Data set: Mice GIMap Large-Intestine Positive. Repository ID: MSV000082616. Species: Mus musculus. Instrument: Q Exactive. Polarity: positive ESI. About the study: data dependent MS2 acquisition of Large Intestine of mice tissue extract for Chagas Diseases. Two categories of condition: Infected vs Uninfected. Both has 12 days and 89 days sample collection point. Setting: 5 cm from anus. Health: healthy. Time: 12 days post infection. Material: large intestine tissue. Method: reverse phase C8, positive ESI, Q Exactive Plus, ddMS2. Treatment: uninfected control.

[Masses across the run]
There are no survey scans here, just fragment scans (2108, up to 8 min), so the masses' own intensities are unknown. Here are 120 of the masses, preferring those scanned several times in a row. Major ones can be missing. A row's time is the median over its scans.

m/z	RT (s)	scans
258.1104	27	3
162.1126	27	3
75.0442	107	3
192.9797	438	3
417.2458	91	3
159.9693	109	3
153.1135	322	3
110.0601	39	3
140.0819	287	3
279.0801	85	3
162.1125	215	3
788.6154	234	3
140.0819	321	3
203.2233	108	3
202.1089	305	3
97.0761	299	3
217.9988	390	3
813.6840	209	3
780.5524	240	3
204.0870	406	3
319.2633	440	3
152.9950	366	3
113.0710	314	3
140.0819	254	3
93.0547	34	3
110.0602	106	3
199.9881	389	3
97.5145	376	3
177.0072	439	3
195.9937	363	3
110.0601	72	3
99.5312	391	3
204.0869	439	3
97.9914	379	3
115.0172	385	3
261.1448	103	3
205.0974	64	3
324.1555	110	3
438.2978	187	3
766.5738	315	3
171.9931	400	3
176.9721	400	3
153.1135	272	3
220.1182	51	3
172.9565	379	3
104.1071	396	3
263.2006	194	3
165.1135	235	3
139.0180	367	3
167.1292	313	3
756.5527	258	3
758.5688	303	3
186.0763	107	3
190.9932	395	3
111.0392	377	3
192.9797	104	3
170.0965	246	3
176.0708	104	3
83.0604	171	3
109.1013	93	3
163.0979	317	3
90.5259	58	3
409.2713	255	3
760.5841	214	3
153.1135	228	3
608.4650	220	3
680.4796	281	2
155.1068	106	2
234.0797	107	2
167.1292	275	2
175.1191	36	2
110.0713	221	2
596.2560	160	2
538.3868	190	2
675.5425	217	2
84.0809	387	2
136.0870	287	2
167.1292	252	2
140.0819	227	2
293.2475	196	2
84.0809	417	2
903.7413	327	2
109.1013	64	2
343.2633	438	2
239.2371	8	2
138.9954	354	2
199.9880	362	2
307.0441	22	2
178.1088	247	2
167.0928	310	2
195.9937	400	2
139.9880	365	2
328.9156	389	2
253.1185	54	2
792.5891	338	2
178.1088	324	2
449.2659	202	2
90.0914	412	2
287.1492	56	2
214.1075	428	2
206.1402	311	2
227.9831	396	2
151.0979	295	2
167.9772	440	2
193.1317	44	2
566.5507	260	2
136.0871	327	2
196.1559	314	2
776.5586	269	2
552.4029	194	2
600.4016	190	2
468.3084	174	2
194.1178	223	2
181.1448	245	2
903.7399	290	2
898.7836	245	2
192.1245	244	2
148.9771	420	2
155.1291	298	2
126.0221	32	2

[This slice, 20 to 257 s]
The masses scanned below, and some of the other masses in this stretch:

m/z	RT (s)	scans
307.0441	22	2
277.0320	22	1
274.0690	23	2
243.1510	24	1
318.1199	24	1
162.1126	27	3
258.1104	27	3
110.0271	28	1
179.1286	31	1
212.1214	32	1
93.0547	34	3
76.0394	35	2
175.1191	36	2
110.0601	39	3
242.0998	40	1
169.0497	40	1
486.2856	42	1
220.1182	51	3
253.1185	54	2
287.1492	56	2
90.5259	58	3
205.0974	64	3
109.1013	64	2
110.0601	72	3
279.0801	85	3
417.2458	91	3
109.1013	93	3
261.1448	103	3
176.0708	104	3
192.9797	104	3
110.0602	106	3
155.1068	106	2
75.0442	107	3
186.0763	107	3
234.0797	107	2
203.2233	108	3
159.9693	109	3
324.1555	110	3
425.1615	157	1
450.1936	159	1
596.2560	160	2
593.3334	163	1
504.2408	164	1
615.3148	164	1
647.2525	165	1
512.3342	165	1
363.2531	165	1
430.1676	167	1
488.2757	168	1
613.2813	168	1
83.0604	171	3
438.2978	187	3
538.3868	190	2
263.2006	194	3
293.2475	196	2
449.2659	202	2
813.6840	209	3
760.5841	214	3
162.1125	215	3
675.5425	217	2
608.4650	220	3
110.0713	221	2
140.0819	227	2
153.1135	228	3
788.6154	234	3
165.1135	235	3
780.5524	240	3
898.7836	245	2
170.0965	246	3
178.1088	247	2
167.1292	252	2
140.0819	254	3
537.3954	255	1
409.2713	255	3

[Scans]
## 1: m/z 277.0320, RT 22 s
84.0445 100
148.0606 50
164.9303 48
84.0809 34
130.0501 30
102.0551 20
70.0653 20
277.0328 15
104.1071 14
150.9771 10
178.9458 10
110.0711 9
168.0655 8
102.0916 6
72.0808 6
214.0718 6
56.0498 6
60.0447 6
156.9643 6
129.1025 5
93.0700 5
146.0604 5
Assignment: Reads as inorganic or metal-containing ion. This scan alone may not settle the call. Estimated probability 0.78.

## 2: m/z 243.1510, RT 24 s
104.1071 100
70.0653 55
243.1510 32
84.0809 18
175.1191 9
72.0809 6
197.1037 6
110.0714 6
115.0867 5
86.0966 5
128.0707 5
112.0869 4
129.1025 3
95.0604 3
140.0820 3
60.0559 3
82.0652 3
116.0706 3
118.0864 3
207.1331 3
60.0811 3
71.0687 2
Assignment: Small ions: 115.0867 C5H11N2O+, 104.1071 C5H14NO+, 84.0809 C5H10N+, 72.0809 C4H10N+, 70.0653 C4H8N+. Possible markers: 104.1071 (choline), 84.0809 (lysine or pipecolate immonium), 70.0653 (proline immonium).

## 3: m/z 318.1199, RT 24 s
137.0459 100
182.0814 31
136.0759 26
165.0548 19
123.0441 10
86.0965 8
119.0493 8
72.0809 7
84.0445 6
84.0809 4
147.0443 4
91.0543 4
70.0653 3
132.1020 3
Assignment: Tentative formulas, best first: C14H16N5O4+ 0.64. If right, neutral C14H15N5O4, [M+H]+. Assuming C14H16N5O4+: peaks explained: 182.0814 C9H12NO3+, 165.0548 C9H9O3+, 147.0443 C9H7O2+, 137.0459 C5H5N4O+, 136.0759 C8H10NO+, 123.0441 C7H7O2+, 119.0493 C8H7O+, 84.0809 C5H10N+, 84.0445 C4H6NO+, 72.0809 C4H10N+.

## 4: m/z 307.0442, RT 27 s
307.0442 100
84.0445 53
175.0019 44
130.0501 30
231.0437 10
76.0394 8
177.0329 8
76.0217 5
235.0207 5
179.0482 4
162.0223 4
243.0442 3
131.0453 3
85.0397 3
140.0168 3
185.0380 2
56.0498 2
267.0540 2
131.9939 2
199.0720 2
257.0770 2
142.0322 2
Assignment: Losses from the precursor: C5H8O4 to 175.0019. Small ions: 130.0501 C5H8NO3+, 85.0397 C3H5N2O+, 84.0445 C4H6NO+, 76.0394 C2H6NO2+. Possible markers: 84.0445 (glutamate or glutamine fragment). Tentative formulas, best first: C8H12N4O7P+ 0.27.

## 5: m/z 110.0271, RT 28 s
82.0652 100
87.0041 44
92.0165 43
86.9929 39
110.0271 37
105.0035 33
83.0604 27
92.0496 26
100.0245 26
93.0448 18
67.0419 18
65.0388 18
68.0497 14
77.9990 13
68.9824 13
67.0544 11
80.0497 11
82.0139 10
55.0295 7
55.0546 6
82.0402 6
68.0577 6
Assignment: Ion formula probably C2H8NO2S+.

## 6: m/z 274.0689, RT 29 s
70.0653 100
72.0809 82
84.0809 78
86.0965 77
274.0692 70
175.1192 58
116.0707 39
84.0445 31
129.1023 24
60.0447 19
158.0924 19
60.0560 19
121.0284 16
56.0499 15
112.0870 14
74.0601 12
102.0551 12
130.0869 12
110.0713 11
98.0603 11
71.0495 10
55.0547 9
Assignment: Ion formula probably C9H17KNO6+. This ion alone may not settle the call. Estimated probability 0.51.
Annotated peaks:
55.0547 = C4H7+
56.0499 = C3H6N+
60.0447 = C2H6NO+
70.0653 = C4H8N+
71.0495 = C4H7O+
72.0809 = C4H10N+
74.0601 = C3H8NO+
84.0445 = C4H6NO+
84.0809 = C5H10N+
86.0965 = C5H12N+
98.0603 = C5H8NO+
102.0551 = C4H8NO2+
116.0707 = C5H10NO2+
121.0284 = C7H5O2+
130.0869 = C6H12NO2+
274.0692 = C9H17KNO6+ precursor

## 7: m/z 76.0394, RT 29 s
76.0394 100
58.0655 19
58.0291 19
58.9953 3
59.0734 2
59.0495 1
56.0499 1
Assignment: Ion C2H6NO2+, likely [M+H]+ of C2H5NO2; structure open.

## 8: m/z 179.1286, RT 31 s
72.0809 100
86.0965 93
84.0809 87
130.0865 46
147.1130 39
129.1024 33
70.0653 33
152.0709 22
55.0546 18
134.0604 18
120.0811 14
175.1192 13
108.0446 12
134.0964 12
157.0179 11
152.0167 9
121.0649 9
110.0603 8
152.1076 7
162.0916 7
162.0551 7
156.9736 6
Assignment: Small ions: 147.1130 C6H15N2O2+, 134.0964 C9H12N+, 121.0649 C8H9O+, 120.0811 C8H10N+, 86.0965 C5H12N+, 84.0809 C5H10N+, 72.0809 C4H10N+, 70.0653 C4H8N+. Possible markers: 86.0965 (leucine or isoleucine immonium), 84.0809 (lysine or pipecolate immonium), 70.0653 (proline immonium).

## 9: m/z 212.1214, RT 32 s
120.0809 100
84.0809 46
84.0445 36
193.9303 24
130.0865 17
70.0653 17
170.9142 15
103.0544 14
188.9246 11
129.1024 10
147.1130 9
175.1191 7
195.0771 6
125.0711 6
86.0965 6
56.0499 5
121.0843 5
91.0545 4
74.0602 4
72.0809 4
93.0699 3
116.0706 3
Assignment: Small ions: 120.0809 C8H10N+, 86.0965 C5H12N+, 84.0809 C5H10N+, 70.0653 C4H8N+, 56.0499 C3H6N+. Possible markers: 120.0809 (phenylalanine immonium), 84.0809 (lysine or pipecolate immonium), 70.0653 (proline immonium).

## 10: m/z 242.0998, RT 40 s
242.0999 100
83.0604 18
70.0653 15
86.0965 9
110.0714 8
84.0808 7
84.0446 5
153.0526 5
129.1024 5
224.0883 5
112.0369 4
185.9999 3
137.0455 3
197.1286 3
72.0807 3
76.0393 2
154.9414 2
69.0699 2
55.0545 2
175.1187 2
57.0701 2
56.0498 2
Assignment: Ion C9H17NNaO5+, likely [M+Na]+ of C9H17NO5; structure open. Estimated probability 0.96.
Candidates for C9H17NO5 [M+Na]+, with the chance of each:
pantothenic acid, CC(C)(CO)C(O)C(=O)NCCC(=O)O 18%
3-[(2,4-dihydroxy-4-methylpentanoyl)amino]propanoic acid, CC(C)(O)CC(O)C(=O)NCCC(=O)O 3%
something else 79%
Annotated peaks:
55.0545 = C4H7+
56.0498 = C3H6N+
57.0701 = C4H9+
69.0699 = C5H9+
70.0653 = C4H8N+
72.0807 = C4H10N+
76.0393 = C2H6NO2+
84.0446 = C4H6NO+
84.0808 = C5H10N+
86.0965 = C5H12N+
112.0369 = C3H7NNaO2+
137.0455 = C4H9O5+
153.0526 = C6H10NaO3+
242.0999 = C9H17NNaO5+ precursor

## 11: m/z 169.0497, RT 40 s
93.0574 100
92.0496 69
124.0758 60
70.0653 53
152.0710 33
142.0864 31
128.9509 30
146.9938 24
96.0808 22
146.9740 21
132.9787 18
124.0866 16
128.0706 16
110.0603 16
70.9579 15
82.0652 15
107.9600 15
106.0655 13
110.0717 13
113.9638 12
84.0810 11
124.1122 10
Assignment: Small ions: 106.0655 C7H8N+, 92.0496 C6H6N+.

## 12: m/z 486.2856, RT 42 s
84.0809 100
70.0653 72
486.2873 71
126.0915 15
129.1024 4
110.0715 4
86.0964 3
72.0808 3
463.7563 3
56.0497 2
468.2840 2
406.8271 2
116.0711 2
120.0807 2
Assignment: Tentative formulas, best first: C28H40NO6+ 0.84. Assuming C28H40NO6+: fragment formulas: 126.0915 C7H12NO+, 84.0809 C5H10N+, 70.0653 C4H8N+.

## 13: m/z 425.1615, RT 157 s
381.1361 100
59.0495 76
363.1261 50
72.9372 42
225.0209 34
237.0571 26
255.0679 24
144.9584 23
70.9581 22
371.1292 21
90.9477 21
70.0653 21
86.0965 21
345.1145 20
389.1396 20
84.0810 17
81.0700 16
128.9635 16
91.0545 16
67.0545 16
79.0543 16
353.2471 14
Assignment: Likely iron adduct ion: FeC17H36NO5Cl+. Estimated probability 0.56.

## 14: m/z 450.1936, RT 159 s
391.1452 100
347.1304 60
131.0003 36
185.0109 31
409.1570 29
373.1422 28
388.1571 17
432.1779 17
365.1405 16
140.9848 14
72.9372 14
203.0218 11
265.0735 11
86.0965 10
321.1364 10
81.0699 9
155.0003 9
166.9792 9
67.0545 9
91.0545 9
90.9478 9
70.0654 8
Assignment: Small ions: 91.0545 C7H7+, 86.0965 C5H12N+, 81.0699 C6H9+, 70.0654 C4H8N+, 67.0545 C5H7+.

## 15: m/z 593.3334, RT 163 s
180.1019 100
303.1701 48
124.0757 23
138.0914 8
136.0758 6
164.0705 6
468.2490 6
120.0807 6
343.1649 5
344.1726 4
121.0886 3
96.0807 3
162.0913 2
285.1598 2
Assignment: Likely Urobilinogen, CCC1=C(C)C(Cc2[nH]c(Cc3[nH]c(CC4NC(=O)C(C)=C4CC)c(C)c3CCC(=O)O)c(CCC(=O)O)c2C)NC1=O (C33H44N4O6, [M+H]+). Estimated probability 0.71. Class: Tetrapyrroles and derivatives.
Candidates for C33H44N4O6 [M+H]+, with the chance of each:
Urobilinogen, CCC1=C(C)C(Cc2[nH]c(Cc3[nH]c(CC4NC(=O)C(C)=C4CC)c(C)c3CCC(=O)O)c(CCC(=O)O)c2C)NC1=O 71%
CCC1=C(C)C(Cc2[nH]c(Cc3[nH]c(CC4NC(=O)C(CC)=C4C)c(C)c3CCC(=O)O)c(CCC(=O)O)c2C)NC1=O 6%
something else 23%
Annotated peaks:
120.0807 = C8H10N+
124.0757 = C7H10NO+
136.0758 = C8H10NO+
138.0914 = C8H12NO+
164.0705 = C9H10NO2+
180.1019 = C10H14NO2+
303.1701 = C17H23N2O3+
343.1649 = C19H23N2O4+
468.2490 = C26H34N3O5+

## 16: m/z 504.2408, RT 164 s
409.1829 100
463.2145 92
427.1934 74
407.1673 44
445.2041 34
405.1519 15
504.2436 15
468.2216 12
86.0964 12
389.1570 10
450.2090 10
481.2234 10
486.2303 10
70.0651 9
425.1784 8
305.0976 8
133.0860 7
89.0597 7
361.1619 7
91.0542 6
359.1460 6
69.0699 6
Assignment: Tentative formulas, best first: C27H38NO6S+ 0.52; C21H39NNaO11+ 0.09. Assuming C27H38NO6S+: assigned product ions: 486.2303 C27H36NO5S+, 468.2216 C27H34NO4S+, 463.2145 C25H35O6S+, 450.2090 C27H32NO3S+, 445.2041 C25H33O5S+, 427.1934 C25H31O4S+, 425.1784 C25H29O4S+, 409.1829 C25H29O3S+, 407.1673 C25H27O3S+, 405.1519 C25H25O3S+, 389.1570 C25H25O2S+, 361.1619 C24H25OS+, 359.1460 C24H23OS+, 91.0542 C7H7+, 86.0964 C5H12N+, 70.0651 C4H8N+, 69.0699 C5H9+.

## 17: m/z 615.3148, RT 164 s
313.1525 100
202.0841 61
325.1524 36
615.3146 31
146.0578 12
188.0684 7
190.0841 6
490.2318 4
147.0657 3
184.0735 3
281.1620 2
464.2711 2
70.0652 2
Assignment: Elutes with scan 15, and together they fit one molecule, C33H44N4O6, as [M+H]+ there and [M+Na]+ here. Likely Urobilinogen, CCC1=C(C)C(Cc2[nH]c(Cc3[nH]c(CC4NC(=O)C(C)=C4CC)c(C)c3CCC(=O)O)c(CCC(=O)O)c2C)NC1=O (C33H44N4O6, [M+Na]+). Estimated probability 0.74. Class: Tetrapyrroles and derivatives.
Candidates for C33H44N4O6 [M+Na]+, with the chance of each:
Urobilinogen, CCC1=C(C)C(Cc2[nH]c(Cc3[nH]c(CC4NC(=O)C(C)=C4CC)c(C)c3CCC(=O)O)c(CCC(=O)O)c2C)NC1=O 74%
CCC1=C(C)C(Cc2[nH]c(Cc3[nH]c(CC4NC(=O)C(CC)=C4C)c(C)c3CCC(=O)O)c(CCC(=O)O)c2C)NC1=O 8%
something else 18%
Annotated peaks:
146.0578 = C7H9NNaO+
188.0684 = C9H11NNaO2+
190.0841 = C9H13NNaO2+
202.0841 = C10H13NNaO2+
313.1525 = C16H22N2NaO3+
325.1524 = C17H22N2NaO3+
490.2318 = C26H33N3NaO5+
615.3146 = C33H44N4NaO6+ precursor

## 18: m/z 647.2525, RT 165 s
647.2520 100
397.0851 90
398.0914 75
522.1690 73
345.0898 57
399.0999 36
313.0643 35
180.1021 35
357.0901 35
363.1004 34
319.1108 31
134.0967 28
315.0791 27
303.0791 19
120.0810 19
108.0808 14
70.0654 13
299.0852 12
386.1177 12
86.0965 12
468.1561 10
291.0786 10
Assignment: Small ions: 134.0967 C9H12N+, 120.0810 C8H10N+, 108.0808 C7H10N+, 86.0965 C5H12N+, 70.0654 C4H8N+. Possible markers: 120.0810 (phenylalanine immonium).

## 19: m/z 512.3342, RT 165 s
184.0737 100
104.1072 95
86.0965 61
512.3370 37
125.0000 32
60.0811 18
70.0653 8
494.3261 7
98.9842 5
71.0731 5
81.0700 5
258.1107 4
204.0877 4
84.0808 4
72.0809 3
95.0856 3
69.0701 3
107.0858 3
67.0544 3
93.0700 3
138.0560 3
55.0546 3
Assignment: Tentatively the lipid LPC 16:0;O (C24H50NO8P, [M+H]+). Estimated probability 0.96.
Annotated peaks:
60.0811 = C3H10N+
70.0653 = C4H8N+
81.0700 = C6H9+
86.0965 = C5H12N+
98.9842 = H4O4P+
104.1072 = C5H14NO+
125.0000 = C2H6O4P+
184.0737 = C5H15NO4P+
258.1107 = C8H21NO6P+
494.3261 = C24H49NO7P+
512.3370 = C24H51NO8P+ precursor

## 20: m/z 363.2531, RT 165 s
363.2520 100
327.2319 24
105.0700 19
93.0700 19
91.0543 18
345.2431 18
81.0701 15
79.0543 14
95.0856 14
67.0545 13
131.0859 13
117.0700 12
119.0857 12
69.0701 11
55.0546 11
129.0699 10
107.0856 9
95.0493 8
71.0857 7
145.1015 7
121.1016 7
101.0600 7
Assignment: Losses from the precursor: H2O to 345.2431, 2 H2O to 327.2319. Small ions: 145.1015 C11H13+, 131.0859 C10H11+, 129.0699 C10H9+, 121.1016 C9H13+, 119.0857 C9H11+, 117.0700 C9H9+, 107.0856 C8H11+, 105.0700 C8H9+, 101.0600 C5H9O2+, 95.0856 C7H11+, 95.0493 C6H7O+, 93.0700 C7H9+, 91.0543 C7H7+, 81.0701 C6H9+, 79.0543 C6H7+, 71.0857 C5H11+, 69.0701 C5H9+, 67.0545 C5H7+, 55.0546 C4H7+. Possible markers: 91.0543 (benzyl or tropylium).

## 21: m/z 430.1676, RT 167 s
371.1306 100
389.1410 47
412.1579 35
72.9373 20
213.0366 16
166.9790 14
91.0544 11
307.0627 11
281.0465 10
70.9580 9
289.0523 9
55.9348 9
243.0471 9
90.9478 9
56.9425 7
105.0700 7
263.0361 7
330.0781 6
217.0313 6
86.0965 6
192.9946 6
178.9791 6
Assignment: Losses from the precursor: H2O to 412.1579. Small ions: 105.0700 C8H9+, 91.0544 C7H7+, 86.0965 C5H12N+.

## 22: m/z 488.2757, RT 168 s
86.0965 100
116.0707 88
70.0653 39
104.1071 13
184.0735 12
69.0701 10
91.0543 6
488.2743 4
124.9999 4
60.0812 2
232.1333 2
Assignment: Ion formula probably C26H38N3O6+. Estimated probability 0.88. Class: Carboxylic acids and derivatives.
Annotated peaks:
69.0701 = C5H9+
70.0653 = C4H8N+
86.0965 = C5H12N+
91.0543 = C7H7+
104.1071 = C5H14NO+
116.0707 = C5H10NO2+
488.2743 = C26H38N3O6+ precursor

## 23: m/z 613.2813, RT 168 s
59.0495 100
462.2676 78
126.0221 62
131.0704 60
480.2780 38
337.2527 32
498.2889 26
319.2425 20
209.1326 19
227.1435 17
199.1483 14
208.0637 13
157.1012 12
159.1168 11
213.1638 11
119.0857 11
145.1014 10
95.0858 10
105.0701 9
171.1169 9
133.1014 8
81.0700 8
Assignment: Tentatively 3-Sulfocholyltaurine, CC(CCC(=O)NCCS(=O)(=O)O)C1CCC2C3C(O)CC4CC(OS(=O)(=O)O)CCC4(C)C3CC(O)C12C or a related isomer (C26H45NO10S2, [M+NH4]+). Estimated probability 0.52. Class: Steroids and steroid derivatives.
Candidates for C26H45NO10S2 [M+NH4]+, with the chance of each:
3-Sulfocholyltaurine, CC(CCC(=O)NCCS(=O)(=O)O)C1CCC2C3C(O)CC4CC(OS(=O)(=O)O)CCC4(C)C3CC(O)C12C 13%
CC(CCC(=O)NCCS(=O)(=O)O)C1CCC2C3C(OS(=O)(=O)O)CC4CC(O)CCC4(C)C3CC(O)C12C 13%
something else 74%
Annotated peaks:
59.0495 = C3H7O+
81.0700 = C6H9+
95.0858 = C7H11+
105.0701 = C8H9+
119.0857 = C9H11+
126.0221 = C2H8NO3S+
131.0704 = C6H11O3+
133.1014 = C10H13+
145.1014 = C11H13+
157.1012 = C12H13+
159.1168 = C12H15+
171.1169 = C13H15+
199.1483 = C15H19+
208.0637 = C7H14NO4S+
213.1638 = C16H21+
227.1435 = C16H19O+

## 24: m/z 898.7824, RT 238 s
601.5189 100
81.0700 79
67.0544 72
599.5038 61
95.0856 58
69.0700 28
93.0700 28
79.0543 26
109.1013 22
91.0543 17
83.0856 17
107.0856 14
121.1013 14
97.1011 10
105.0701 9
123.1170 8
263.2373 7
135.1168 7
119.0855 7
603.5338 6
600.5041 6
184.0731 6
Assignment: Level 3: TG 54:5 | C57H100O6 | [M+NH4]+.
Annotated peaks:
67.0544 = C5H7+
69.0700 = C5H9+
79.0543 = C6H7+
81.0700 = C6H9+
83.0856 = C6H11+
91.0543 = C7H7+
93.0700 = C7H9+
95.0856 = C7H11+
97.1011 = C7H13+
105.0701 = C8H9+
107.0856 = C8H11+
109.1013 = C8H13+
119.0855 = C9H11+
121.1013 = C9H13+
123.1170 = C9H15+
135.1168 = C10H15+
263.2373 = C18H31O+
599.5038 = C39H67O4+
601.5189 = C39H69O4+
603.5338 = C39H71O4+

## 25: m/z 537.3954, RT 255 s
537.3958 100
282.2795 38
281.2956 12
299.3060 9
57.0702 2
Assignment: Ion formula probably C36H49N4+. This ion alone may not settle the call.

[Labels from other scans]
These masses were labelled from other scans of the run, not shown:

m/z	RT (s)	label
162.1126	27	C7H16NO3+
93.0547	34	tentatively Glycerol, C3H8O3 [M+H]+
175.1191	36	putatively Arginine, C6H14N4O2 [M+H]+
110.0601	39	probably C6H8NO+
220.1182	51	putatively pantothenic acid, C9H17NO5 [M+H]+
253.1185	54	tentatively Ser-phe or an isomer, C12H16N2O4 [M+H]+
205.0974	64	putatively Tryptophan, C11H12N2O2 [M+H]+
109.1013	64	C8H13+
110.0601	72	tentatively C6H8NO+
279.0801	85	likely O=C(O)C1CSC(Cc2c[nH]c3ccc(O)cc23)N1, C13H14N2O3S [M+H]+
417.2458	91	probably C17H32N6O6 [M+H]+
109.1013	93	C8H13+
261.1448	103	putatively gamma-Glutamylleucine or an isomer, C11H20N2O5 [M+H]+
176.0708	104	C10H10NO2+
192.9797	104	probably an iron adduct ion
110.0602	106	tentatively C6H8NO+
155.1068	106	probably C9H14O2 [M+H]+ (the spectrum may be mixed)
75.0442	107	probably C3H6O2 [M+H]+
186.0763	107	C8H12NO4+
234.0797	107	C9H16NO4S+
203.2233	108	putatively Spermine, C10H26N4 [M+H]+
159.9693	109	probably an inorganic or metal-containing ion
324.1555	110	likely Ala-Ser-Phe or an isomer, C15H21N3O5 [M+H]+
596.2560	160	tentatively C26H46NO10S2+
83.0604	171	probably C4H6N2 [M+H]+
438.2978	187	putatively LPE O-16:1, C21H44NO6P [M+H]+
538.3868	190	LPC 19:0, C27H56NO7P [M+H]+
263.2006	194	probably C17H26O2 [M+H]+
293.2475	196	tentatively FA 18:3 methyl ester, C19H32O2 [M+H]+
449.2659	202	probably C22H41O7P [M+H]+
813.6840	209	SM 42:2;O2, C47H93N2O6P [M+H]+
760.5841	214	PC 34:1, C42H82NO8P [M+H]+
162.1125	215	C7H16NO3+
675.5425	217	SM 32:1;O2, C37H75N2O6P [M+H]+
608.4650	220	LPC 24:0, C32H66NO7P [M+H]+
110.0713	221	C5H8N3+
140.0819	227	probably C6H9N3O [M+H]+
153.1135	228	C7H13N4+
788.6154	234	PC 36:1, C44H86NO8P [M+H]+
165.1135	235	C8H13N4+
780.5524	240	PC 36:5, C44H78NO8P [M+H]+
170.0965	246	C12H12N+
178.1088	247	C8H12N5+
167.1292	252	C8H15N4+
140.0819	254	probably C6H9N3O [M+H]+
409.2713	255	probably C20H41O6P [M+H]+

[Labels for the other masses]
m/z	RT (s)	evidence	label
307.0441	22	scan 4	unknown
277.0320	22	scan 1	probably an inorganic or metal-containing ion
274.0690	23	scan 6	tentatively C9H17KNO6+
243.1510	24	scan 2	unknown
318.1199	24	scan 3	unknown
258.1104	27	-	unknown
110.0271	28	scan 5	tentatively C2H8NO2S+
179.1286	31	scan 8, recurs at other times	unknown (perhaps background, or a peak's tail)
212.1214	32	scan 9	unknown
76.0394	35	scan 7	probably C2H5NO2 [M+H]+
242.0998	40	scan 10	probably C9H17NO5 [M+Na]+
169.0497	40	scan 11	unknown
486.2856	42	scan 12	unknown
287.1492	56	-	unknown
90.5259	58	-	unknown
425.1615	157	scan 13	probably an iron adduct ion
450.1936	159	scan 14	unknown
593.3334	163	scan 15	likely Urobilinogen, C33H44N4O6 [M+H]+
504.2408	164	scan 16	unknown
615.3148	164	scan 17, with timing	probably [M+Na]+ of the molecule that gives 593.3334 (likely Urobilinogen)
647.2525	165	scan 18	unknown
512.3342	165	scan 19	tentatively LPC 16:0;O, C24H50NO8P [M+H]+
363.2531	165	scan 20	unknown
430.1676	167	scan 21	unknown
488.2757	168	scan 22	tentatively C26H38N3O6+
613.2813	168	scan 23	tentatively 3-Sulfocholyltaurine or an isomer, C26H45NO10S2 [M+NH4]+
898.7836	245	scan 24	TG 54:5, C57H100O6 [M+NH4]+
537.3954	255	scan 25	tentatively C36H49N4+

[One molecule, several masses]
- At 163 s, 2 masses probably come from one molecule, likely Urobilinogen (C33H44N4O6): 593.3334 [M+H]+ and 615.3148 [M+Na]+.